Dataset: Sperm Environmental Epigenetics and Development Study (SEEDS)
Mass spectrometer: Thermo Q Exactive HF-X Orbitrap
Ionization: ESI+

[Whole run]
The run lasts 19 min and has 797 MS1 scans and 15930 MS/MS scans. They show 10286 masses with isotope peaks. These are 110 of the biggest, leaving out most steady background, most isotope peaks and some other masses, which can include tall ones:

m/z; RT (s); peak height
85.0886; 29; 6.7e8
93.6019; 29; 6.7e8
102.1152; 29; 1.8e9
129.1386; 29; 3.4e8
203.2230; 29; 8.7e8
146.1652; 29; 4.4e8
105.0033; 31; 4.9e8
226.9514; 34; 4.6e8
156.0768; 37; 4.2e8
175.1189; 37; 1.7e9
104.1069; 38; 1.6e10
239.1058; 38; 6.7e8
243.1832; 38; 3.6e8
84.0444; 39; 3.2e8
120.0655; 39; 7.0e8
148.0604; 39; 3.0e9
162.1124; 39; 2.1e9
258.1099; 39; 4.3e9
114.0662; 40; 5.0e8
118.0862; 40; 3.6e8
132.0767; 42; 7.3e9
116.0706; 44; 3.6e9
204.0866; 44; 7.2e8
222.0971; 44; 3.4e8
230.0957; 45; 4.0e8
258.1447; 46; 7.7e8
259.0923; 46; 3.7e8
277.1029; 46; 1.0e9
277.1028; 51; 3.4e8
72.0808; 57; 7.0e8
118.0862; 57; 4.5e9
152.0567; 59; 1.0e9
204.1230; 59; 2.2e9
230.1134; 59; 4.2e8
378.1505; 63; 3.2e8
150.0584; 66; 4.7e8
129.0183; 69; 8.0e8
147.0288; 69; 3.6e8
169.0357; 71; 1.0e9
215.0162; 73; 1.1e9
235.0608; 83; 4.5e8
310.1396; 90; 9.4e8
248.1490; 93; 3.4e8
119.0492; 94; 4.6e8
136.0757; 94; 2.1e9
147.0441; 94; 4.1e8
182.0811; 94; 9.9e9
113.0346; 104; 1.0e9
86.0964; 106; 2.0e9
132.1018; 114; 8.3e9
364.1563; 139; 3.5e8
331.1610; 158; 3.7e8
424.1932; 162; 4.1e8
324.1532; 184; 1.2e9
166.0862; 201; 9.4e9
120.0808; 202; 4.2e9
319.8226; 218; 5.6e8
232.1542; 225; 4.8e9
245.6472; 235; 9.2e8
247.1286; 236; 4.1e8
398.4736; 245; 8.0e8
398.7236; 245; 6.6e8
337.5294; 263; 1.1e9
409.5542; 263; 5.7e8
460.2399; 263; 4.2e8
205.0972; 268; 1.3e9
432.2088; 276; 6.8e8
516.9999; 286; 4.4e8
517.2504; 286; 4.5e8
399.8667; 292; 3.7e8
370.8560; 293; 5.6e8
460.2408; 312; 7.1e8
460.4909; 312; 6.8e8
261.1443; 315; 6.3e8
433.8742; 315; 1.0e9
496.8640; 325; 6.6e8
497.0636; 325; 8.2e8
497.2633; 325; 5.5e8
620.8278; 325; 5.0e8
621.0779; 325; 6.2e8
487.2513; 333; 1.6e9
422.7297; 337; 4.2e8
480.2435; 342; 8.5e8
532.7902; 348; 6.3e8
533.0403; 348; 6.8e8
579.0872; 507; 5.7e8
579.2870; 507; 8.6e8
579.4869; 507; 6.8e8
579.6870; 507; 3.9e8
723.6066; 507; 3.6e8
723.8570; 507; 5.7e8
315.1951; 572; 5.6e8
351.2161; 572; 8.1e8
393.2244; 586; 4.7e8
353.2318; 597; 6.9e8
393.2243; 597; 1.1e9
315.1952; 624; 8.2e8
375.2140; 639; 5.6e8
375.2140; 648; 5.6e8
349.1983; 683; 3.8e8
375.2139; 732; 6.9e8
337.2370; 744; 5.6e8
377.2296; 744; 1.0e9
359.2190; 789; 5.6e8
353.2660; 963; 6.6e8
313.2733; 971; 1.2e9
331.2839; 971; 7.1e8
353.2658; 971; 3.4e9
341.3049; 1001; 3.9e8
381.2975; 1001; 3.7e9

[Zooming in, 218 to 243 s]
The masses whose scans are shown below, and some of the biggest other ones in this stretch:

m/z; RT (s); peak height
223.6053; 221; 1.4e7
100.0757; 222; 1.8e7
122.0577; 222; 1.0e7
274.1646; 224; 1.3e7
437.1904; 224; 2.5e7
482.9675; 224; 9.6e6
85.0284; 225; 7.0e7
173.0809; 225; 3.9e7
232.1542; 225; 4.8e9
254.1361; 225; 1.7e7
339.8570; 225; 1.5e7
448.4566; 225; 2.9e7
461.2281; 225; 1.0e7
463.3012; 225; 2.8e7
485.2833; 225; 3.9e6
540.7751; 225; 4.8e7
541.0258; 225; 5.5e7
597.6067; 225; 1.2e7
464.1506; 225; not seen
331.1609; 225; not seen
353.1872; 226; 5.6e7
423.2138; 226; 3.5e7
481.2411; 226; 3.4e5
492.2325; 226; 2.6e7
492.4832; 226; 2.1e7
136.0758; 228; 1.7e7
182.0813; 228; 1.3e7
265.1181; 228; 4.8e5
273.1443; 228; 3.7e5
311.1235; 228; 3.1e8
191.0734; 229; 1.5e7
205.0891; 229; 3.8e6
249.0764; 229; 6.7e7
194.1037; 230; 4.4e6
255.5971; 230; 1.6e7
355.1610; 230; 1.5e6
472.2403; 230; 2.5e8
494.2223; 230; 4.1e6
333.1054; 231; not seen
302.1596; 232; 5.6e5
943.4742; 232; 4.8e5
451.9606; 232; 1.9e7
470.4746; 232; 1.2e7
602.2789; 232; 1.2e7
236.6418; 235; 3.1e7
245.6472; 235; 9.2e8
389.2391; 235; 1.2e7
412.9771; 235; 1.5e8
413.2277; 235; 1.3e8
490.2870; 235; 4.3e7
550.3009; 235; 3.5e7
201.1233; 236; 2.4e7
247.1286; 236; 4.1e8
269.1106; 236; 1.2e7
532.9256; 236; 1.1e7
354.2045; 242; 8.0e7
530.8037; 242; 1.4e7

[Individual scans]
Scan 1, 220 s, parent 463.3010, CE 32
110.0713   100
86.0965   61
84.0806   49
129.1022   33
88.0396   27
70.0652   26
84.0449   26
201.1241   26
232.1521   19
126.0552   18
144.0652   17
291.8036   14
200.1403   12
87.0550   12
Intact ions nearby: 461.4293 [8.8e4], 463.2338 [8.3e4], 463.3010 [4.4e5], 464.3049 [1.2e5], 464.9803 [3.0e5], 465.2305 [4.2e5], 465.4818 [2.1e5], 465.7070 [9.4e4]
Best ion formula, uncertain: C22H43N2O8+. This ion alone may not settle the call.
Peak assignments: m/z 70.0652 C4H8N+; m/z 84.0449 C4H6NO+; m/z 84.0806 C5H10N+; m/z 86.0965 C5H12N+; m/z 87.0550 C3H7N2O+; m/z 88.0396 C3H6NO2+; m/z 126.0552 C6H8NO2+; m/z 129.1022 C6H13N2O+; m/z 144.0652 C6H10NO3+; m/z 201.1241 C9H17N2O3+

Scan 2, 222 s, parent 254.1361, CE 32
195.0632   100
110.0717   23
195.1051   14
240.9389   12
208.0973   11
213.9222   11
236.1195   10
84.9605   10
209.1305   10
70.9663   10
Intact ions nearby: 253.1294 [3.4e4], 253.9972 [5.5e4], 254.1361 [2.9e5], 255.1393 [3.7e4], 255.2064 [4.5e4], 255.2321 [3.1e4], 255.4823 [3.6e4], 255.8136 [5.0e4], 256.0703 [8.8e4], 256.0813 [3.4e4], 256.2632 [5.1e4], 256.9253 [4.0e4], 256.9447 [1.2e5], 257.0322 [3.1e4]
Tentatively the lipid CAR 4:0 (C11H21NO4, [M+Na]+). This scan alone may not settle the call.
Peak assignments: m/z 195.0632 C8H12NaO4+ (loss of C3H9N)

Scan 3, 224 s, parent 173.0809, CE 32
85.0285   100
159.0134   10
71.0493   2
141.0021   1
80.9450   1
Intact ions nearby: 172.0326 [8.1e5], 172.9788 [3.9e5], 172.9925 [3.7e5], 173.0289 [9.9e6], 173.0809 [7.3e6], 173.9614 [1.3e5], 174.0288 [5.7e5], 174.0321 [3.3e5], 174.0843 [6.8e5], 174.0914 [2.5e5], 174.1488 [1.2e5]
Composition C8H13O4+; not identified further. Possibly formed in the source.
Peak assignments: m/z 85.0285 C4H5O2+ (loss of C4H8O2)

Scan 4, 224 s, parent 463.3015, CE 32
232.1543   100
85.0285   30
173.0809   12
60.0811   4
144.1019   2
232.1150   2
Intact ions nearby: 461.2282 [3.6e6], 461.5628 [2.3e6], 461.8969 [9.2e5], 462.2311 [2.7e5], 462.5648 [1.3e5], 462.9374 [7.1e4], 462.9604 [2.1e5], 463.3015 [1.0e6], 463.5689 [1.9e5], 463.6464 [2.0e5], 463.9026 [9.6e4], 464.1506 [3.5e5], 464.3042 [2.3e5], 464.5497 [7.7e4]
Elutes with scan 2, and together they fit one molecule, C11H21NO4, as [M+Na]+ there and [2M+H]+ here. The ion is then C22H43N2O8+.
Peak assignments: m/z 85.0285 C4H5O2+; m/z 173.0809 C8H13O4+; m/z 232.1543 C11H22NO4+

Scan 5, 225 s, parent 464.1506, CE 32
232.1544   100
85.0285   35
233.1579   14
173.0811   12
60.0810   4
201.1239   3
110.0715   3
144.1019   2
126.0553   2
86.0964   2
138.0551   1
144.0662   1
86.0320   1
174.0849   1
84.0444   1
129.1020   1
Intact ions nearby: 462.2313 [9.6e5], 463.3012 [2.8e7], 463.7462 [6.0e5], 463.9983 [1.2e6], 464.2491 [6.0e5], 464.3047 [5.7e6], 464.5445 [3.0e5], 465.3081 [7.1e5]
Low-mass fragments fit 173.0811 C8H13O4+, 85.0285 C4H5O2+. Possible markers: 85.0285 (the acylcarnitine marker).

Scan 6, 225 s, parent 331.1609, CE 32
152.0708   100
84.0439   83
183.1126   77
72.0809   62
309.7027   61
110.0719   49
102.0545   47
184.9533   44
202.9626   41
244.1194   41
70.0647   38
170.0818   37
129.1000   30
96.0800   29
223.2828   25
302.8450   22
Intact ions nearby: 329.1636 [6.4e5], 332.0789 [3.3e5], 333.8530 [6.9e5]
Best ion formula, uncertain: C13H23N4O6+. The call may need more than this one scan.
Peak assignments: m/z 70.0647 C4H8N+; m/z 72.0809 C4H10N+; m/z 84.0439 C4H6NO+; m/z 96.0800 C6H10N+; m/z 102.0545 C4H8NO2+; m/z 110.0719 C5H8N3+; m/z 152.0708 C8H10NO2+ (loss of C5H13N3O4); m/z 170.0818 C8H12NO3+ (loss of C5H11N3O3); m/z 183.1126 C9H15N2O2+ (loss of C4H8N2O4)

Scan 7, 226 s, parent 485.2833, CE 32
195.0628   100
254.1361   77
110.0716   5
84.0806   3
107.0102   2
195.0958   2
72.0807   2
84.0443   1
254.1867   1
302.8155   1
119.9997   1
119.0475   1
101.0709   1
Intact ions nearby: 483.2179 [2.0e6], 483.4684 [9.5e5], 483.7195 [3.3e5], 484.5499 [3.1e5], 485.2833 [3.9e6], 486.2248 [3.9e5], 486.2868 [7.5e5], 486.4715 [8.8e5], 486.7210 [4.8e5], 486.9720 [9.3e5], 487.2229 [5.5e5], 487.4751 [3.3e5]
Appears at about the same time as scan 2, and together they fit one molecule, C11H21NO4, as [M+Na]+ there and [2M+Na]+ here. So this ion is probably C22H42N2NaO8+.
Peak assignments: m/z 195.0628 C8H12NaO4+; m/z 254.1361 C11H21NNaO4+

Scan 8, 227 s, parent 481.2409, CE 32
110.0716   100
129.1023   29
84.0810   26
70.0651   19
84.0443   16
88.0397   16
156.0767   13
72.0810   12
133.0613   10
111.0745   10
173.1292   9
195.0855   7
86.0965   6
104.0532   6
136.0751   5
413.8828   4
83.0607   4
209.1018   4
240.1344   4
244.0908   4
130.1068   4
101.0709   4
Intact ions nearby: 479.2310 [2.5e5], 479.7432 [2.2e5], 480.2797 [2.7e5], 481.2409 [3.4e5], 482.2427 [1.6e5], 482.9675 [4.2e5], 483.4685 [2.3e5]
Low-mass fragments fit 173.1292 C8H17N2O2+, 156.0767 C6H10N3O2+, 129.1023 C6H13N2O+, 110.0716 C5H8N3+, 88.0397 C3H6NO2+, 86.0965 C5H12N+, 84.0810 C5H10N+, 84.0443 C4H6NO+, 72.0810 C4H10N+, 70.0651 C4H8N+. Possible markers: 110.0716 (histidine immonium), 84.0810 (lysine or pipecolate immonium), 84.0443 (glutamate or glutamine fragment). Tentative formulas, best first: C21H33N6O7+, score 0.21.

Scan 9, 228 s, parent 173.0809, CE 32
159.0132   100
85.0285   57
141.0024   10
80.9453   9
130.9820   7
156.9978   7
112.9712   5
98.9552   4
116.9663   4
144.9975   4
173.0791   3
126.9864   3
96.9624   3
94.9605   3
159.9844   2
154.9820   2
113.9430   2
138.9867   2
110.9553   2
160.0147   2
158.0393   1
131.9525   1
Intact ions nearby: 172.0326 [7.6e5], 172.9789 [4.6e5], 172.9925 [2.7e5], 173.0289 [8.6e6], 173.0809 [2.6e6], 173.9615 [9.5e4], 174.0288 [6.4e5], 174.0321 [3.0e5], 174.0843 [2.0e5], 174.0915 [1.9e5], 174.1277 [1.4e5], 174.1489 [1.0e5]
Composition C8H13O4+; not identified further. This scan alone may not settle the call. Much of the strong signal is not assigned to this ion. The spectrum may be mixed.

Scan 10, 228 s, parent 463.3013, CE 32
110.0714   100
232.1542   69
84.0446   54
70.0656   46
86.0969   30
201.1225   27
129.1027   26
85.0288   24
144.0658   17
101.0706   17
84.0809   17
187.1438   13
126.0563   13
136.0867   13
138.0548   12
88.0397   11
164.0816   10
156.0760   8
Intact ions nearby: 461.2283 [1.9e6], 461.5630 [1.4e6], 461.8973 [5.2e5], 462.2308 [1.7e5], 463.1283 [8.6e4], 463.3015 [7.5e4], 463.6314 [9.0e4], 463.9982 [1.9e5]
Elutes with scan 2, and together they fit one molecule, C11H21NO4, as [M+Na]+ there and [2M+H]+ here. The ion is then C22H43N2O8+.
Peak assignments: m/z 70.0656 C4H8N+; m/z 84.0446 C4H6NO+; m/z 84.0809 C5H10N+; m/z 85.0288 C4H5O2+; m/z 86.0969 C5H12N+; m/z 88.0397 C3H6NO2+; m/z 101.0706 C4H9N2O+; m/z 129.1027 C6H13N2O+; m/z 138.0548 C7H8NO2+; m/z 144.0658 C6H10NO3+; m/z 187.1438 C9H19N2O2+; m/z 201.1225 C9H17N2O3+; m/z 232.1542 C11H22NO4+

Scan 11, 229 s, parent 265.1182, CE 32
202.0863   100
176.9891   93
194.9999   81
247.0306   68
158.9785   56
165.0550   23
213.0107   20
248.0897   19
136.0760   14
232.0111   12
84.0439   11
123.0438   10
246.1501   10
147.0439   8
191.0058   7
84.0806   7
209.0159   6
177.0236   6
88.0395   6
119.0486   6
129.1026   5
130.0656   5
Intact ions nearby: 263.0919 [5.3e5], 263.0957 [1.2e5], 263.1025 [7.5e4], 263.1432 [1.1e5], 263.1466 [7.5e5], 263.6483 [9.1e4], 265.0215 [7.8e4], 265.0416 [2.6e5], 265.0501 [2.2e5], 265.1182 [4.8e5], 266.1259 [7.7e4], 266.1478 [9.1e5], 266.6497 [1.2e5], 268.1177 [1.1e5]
Composition C13H17N2O4+; not identified further. The spectrum may be mixed.

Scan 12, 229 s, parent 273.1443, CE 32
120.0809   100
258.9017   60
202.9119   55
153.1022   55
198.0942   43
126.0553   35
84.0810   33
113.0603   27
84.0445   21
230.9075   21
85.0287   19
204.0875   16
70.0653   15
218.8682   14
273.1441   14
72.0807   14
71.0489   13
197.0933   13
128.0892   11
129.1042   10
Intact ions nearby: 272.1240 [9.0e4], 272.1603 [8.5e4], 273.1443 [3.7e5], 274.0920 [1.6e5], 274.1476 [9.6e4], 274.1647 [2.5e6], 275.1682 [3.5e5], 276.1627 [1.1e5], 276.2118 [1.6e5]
Mass differences fit C8H13NO5 to 70.0653. Low-mass fragments fit 153.1022 C8H13N2O+, 126.0553 C6H8NO2+, 120.0809 C8H10N+, 113.0603 C6H9O2+, 85.0287 C4H5O2+, 84.0810 C5H10N+, 84.0445 C4H6NO+, 72.0807 C4H10N+, 71.0489 C4H7O+, 70.0653 C4H8N+. Possible markers: 120.0809 (phenylalanine immonium), 84.0810 (lysine or pipecolate immonium), 84.0445 (glutamate or glutamine fragment).

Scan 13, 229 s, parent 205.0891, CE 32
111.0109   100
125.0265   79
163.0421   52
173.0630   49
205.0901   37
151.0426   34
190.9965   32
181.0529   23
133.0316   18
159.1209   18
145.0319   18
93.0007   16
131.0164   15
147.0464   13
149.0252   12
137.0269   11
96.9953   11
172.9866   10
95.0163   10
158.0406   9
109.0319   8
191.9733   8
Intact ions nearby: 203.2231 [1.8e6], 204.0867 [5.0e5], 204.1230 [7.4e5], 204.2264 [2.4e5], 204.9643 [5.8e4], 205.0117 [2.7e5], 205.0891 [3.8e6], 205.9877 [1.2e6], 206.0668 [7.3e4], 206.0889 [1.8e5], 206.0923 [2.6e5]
Mass differences fit CH4O to 173.0630, C3H6 to 163.0421, C5H8 to 137.0269. Tentative formulas, best first: C9H17O3S+, score 0.83. If C9H17O3S+: assigned ions: 173.0630 C8H13O2S+, 163.0421 C6H11O3S+, 151.0426 C5H11O3S+, 145.0319 C6H9O2S+, 137.0269 C4H9O3S+, 133.0316 C5H9O2S+, 131.0164 C5H7O2S+, 125.0265 C3H9O3S+, 111.0109 C2H7O3S+, 109.0319 C3H9O2S+, 96.9953 CH5O3S+, 95.0163 C2H7O2S+, 93.0007 C2H5O2S+.

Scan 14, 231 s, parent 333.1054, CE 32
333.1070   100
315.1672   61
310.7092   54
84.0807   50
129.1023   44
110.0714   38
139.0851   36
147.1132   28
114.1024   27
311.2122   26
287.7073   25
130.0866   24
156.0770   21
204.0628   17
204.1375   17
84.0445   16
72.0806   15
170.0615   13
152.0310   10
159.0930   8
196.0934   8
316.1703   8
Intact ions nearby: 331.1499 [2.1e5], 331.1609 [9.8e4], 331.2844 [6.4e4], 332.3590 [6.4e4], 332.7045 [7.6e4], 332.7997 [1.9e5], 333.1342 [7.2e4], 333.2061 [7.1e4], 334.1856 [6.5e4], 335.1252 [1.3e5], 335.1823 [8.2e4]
Composition C14H18N2NaO6+; not identified further. This scan alone may not settle the call.

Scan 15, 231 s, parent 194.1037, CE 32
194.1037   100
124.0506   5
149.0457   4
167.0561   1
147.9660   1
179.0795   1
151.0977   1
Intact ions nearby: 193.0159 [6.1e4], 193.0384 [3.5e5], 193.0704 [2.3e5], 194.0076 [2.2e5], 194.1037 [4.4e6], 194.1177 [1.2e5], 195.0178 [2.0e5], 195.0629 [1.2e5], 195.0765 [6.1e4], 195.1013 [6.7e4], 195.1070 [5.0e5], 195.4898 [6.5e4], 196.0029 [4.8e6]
C8H12N5O+; most likely C8H11N5O as [M+H]+. No structure assigned. Class: Imidazopyrimidines.
Peak assignments: m/z 124.0506 C5H6N3O+ (loss of C3H6N2); m/z 149.0457 C6H5N4O+ (loss of C2H7N); m/z 151.0977 C7H11N4+ (loss of HNCO); m/z 179.0795 C7H9N5O+•; m/z 194.1037 precursor
Possible structures for C8H11N5O [M+H]+ (probability): 2-(dimethylamino)-3-methyl-7H-purin-6-one, CN(C)c1nc(=O)c2[nH]cnc2n1C: 0.24; CN(C)c1nc(O)c2c(ncn2C)n1: 0.14; 2-(dimethylamino)-9-methyl-1H-purin-6-one, CN(C)c1nc2c(ncn2C)c(=O)[nH]1: 0.10; none of these: 0.52

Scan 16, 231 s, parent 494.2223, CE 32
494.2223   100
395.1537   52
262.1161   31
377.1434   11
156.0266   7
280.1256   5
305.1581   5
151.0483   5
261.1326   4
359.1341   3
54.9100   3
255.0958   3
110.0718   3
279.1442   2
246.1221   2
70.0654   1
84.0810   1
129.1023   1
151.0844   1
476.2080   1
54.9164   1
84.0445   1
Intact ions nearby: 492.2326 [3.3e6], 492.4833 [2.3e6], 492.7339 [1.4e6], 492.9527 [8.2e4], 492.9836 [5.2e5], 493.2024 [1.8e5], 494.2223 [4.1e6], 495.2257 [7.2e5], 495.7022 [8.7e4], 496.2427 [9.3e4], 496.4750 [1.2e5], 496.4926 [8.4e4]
C20H33N5NaO8+; most likely C20H33N5O8 as [M+Na]+. No structure assigned.
Peak assignments: m/z 110.0718 C5H8N3+; m/z 151.0483 C5H8N2NaO2+; m/z 156.0266 C4H7NNaO4+; m/z 255.0958 C9H16N2NaO5+; m/z 262.1161 C11H17N3NaO3+; m/z 280.1256 C8H18N5O6+; m/z 377.1434 C15H22N4NaO6+ (loss of C5H11NO2); m/z 395.1537 C15H24N4NaO7+ (loss of C5H9NO); m/z 494.2223 precursor
Possible structures for C20H33N5O8 [M+Na]+ (probability): CC(C)C(NC(=O)C(CC(=O)O)NC(=O)C(CCCCN)NC(=O)C1CCC(=O)N1)C(=O)O (in silico): 0.13; none of these: 0.87

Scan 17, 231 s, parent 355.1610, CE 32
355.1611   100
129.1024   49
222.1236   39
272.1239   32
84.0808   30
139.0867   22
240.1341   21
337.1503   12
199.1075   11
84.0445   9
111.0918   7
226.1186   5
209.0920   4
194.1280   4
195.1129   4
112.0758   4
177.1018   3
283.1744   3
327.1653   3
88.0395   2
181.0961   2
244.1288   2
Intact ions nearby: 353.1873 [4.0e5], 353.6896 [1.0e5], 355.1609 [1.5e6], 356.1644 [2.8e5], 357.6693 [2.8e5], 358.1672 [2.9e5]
Composition C15H23N4O6+; not identified further.
Peak assignments: m/z 84.0445 C4H6NO+; m/z 84.0808 C5H10N+; m/z 88.0395 C3H6NO2+; m/z 111.0918 C6H11N2+; m/z 112.0758 C6H10NO+; m/z 129.1024 C6H13N2O+; m/z 139.0867 C7H11N2O+; m/z 177.1018 C10H13N2O+ (loss of C5H10N2O5); m/z 194.1280 C10H16N3O+ (loss of C5H7NO5); m/z 195.1129 C10H15N2O2+ (loss of C5H8N2O4); m/z 199.1075 C9H15N2O3+ (loss of C6H8N2O3); m/z 209.0920 C10H13N2O3+ (loss of C5H10N2O3); m/z 222.1236 C11H16N3O2+ (loss of C4H7NO4); m/z 226.1186 C10H16N3O3+ (loss of C5H7NO3); m/z 240.1341 C11H18N3O3+ (loss of C4H5NO3); m/z 244.1288 C10H18N3O4+ (loss of C5H5NO2); m/z 272.1239 C11H18N3O5+ (loss of C4H5NO); m/z 327.1653 C14H23N4O5+ (loss of CO); m/z 337.1503 C15H21N4O5+ (loss of H2O); m/z 355.1611 precursor

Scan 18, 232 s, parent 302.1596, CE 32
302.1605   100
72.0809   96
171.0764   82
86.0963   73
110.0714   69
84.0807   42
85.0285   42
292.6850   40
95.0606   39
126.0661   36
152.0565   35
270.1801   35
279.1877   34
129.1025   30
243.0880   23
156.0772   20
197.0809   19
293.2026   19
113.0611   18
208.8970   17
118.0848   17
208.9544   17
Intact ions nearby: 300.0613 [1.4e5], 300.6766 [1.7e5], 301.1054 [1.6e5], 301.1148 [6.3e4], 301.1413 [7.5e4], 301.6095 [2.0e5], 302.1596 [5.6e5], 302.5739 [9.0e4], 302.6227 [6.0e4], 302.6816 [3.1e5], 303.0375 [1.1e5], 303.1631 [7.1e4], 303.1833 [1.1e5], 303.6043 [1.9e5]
Composition C14H24NO6+; not identified further. This scan alone may not settle the call. The spectrum may be mixed.

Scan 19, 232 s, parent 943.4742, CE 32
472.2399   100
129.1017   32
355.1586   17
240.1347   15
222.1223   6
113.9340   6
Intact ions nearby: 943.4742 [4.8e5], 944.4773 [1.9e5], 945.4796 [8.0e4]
C40H67N10O16+; most likely C20H33N5O8 as [2M+H]+. No structure assigned. This ion alone may not settle the call.
Peak assignments: m/z 129.1017 C6H13N2O+; m/z 240.1347 C11H18N3O3+

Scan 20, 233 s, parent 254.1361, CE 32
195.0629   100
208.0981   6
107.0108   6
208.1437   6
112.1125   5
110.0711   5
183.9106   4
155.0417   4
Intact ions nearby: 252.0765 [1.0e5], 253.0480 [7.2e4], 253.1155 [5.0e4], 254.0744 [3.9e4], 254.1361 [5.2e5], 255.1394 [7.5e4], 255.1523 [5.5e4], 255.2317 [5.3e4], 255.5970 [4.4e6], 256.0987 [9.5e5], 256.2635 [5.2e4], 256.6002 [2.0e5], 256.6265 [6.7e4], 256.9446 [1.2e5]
Tentatively the lipid CAR 4:0 (C11H21NO4, [M+Na]+).
Peak assignments: m/z 107.0108 C4H4NaO2+ (loss of C7H17NO2); m/z 112.1125 C7H14N+ (loss of C4H7NaO4); m/z 195.0629 C8H12NaO4+ (loss of C3H9N)

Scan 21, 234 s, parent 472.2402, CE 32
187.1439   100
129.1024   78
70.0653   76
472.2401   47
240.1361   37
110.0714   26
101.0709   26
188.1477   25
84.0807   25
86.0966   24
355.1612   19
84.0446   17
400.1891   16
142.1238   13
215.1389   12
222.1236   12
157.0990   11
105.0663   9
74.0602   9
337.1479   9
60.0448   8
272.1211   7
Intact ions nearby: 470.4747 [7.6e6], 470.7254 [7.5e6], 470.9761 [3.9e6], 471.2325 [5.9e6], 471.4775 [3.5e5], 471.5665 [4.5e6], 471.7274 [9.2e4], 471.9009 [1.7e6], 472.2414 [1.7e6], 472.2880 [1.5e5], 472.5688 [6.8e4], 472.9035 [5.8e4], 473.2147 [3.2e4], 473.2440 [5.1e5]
Elutes with scan 16, and the two masses fit one molecule, C20H33N5O8, as [M+Na]+ there and [M+H]+ here. The ion is then C20H34N5O8+.
Peak assignments: m/z 60.0448 C2H6NO+; m/z 70.0653 C4H8N+; m/z 74.0602 C3H8NO+; m/z 84.0446 C4H6NO+; m/z 84.0807 C5H10N+; m/z 86.0966 C5H12N+; m/z 101.0709 C4H9N2O+; m/z 105.0663 C3H9N2O2+; m/z 110.0714 C5H8N3+; m/z 129.1024 C6H13N2O+; m/z 187.1439 C9H19N2O2+; m/z 215.1389 C10H19N2O3+; m/z 222.1236 C11H16N3O2+; m/z 272.1211 C6H18N5O7+; m/z 355.1612 C15H23N4O6+ (loss of C5H11NO2); m/z 472.2401 precursor
Possible structures for C20H35N5O9 [M+H-H2O]+ (probability): CC(C)C(NC(=O)C(CC(=O)O)NC(=O)C(CCCCN)NC(=O)C(N)CCC(=O)O)C(=O)O (in silico): 0.14; none of these: 0.86

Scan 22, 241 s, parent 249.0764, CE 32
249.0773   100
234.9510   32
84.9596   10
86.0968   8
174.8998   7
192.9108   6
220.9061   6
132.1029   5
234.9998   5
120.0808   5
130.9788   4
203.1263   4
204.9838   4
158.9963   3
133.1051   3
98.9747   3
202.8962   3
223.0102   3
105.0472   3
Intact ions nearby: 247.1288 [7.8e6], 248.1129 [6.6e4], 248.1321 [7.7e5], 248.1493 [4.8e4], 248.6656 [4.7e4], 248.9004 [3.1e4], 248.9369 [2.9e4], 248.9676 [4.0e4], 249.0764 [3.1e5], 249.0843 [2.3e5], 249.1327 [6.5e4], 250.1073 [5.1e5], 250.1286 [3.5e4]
Low-mass fragments fit 86.0968 C5H12N+. Possible markers: 86.0968 (leucine or isoleucine immonium). The spectrum may be mixed.

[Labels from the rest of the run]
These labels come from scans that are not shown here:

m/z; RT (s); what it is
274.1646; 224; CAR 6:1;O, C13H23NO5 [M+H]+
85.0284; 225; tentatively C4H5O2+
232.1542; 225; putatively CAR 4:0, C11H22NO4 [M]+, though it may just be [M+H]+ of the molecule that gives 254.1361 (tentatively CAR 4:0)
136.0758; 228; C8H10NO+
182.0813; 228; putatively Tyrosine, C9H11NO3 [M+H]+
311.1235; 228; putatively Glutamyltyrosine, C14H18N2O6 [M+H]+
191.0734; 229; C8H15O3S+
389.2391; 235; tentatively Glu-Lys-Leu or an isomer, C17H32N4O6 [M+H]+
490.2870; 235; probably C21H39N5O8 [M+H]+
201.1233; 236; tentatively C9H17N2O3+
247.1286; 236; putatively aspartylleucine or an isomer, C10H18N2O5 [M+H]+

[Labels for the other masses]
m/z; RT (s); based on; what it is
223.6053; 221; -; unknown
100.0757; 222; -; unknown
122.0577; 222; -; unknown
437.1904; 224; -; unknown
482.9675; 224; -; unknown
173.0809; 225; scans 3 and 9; C8H13O4+
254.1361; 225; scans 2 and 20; tentatively CAR 4:0, C11H21NO4 [M+Na]+
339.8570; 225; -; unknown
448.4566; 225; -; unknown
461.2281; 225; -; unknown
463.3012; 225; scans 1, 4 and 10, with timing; probably [2M+H]+ of the molecule that gives 254.1361 (tentatively CAR 4:0)
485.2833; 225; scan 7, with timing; probably [2M+Na]+ of the molecule that gives 254.1361 (tentatively CAR 4:0)
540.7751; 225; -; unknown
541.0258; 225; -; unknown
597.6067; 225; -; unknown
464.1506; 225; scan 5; unknown
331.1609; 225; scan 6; tentatively C13H23N4O6+ (not in the survey scan, so doubtful)
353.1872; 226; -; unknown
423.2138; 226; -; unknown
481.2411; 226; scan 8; unknown
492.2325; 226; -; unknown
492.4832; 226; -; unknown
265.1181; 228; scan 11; probably C13H17N2O4+ (the spectrum may be mixed)
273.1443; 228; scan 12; unknown
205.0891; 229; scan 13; unknown
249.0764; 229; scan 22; unknown
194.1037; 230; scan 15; probably C8H11N5O [M+H]+
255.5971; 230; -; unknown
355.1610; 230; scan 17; C15H23N4O6+
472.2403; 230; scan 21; probably C20H33N5O8 [M+H]+ (the spectrum may be mixed)
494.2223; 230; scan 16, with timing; probably [M+Na]+ of the molecule that gives 472.2403 (C20H33N5O8)
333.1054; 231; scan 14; probably C14H18N2NaO6+ (not in the survey scan, so doubtful)
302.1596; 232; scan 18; probably C14H24NO6+ (the spectrum may be mixed)
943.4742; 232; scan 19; probably C20H33N5O8 [2M+H]+
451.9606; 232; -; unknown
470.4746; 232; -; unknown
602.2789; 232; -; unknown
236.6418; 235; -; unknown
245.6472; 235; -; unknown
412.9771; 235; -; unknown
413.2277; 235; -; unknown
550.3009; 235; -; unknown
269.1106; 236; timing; probably [M+Na]+ of the molecule that gives 247.1286 (putatively aspartylleucine or an isomer)
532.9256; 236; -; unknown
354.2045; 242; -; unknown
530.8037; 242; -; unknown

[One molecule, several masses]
- At 225 s, 3 masses probably come from one molecule, tentatively CAR 4:0 (C11H21NO4): 254.1361 [M+Na]+, 463.3012 [2M+H]+ and 485.2833 [2M+Na]+.
- At 230 s, 2 masses probably come from one molecule, C20H33N5O8: 472.2403 [M+H]+ and 494.2223 [M+Na]+.
- At 236 s, 2 masses probably come from one molecule, putatively aspartylleucine or an isomer (C10H18N2O5): 247.1286 [M+H]+ and 269.1106 [M+Na]+.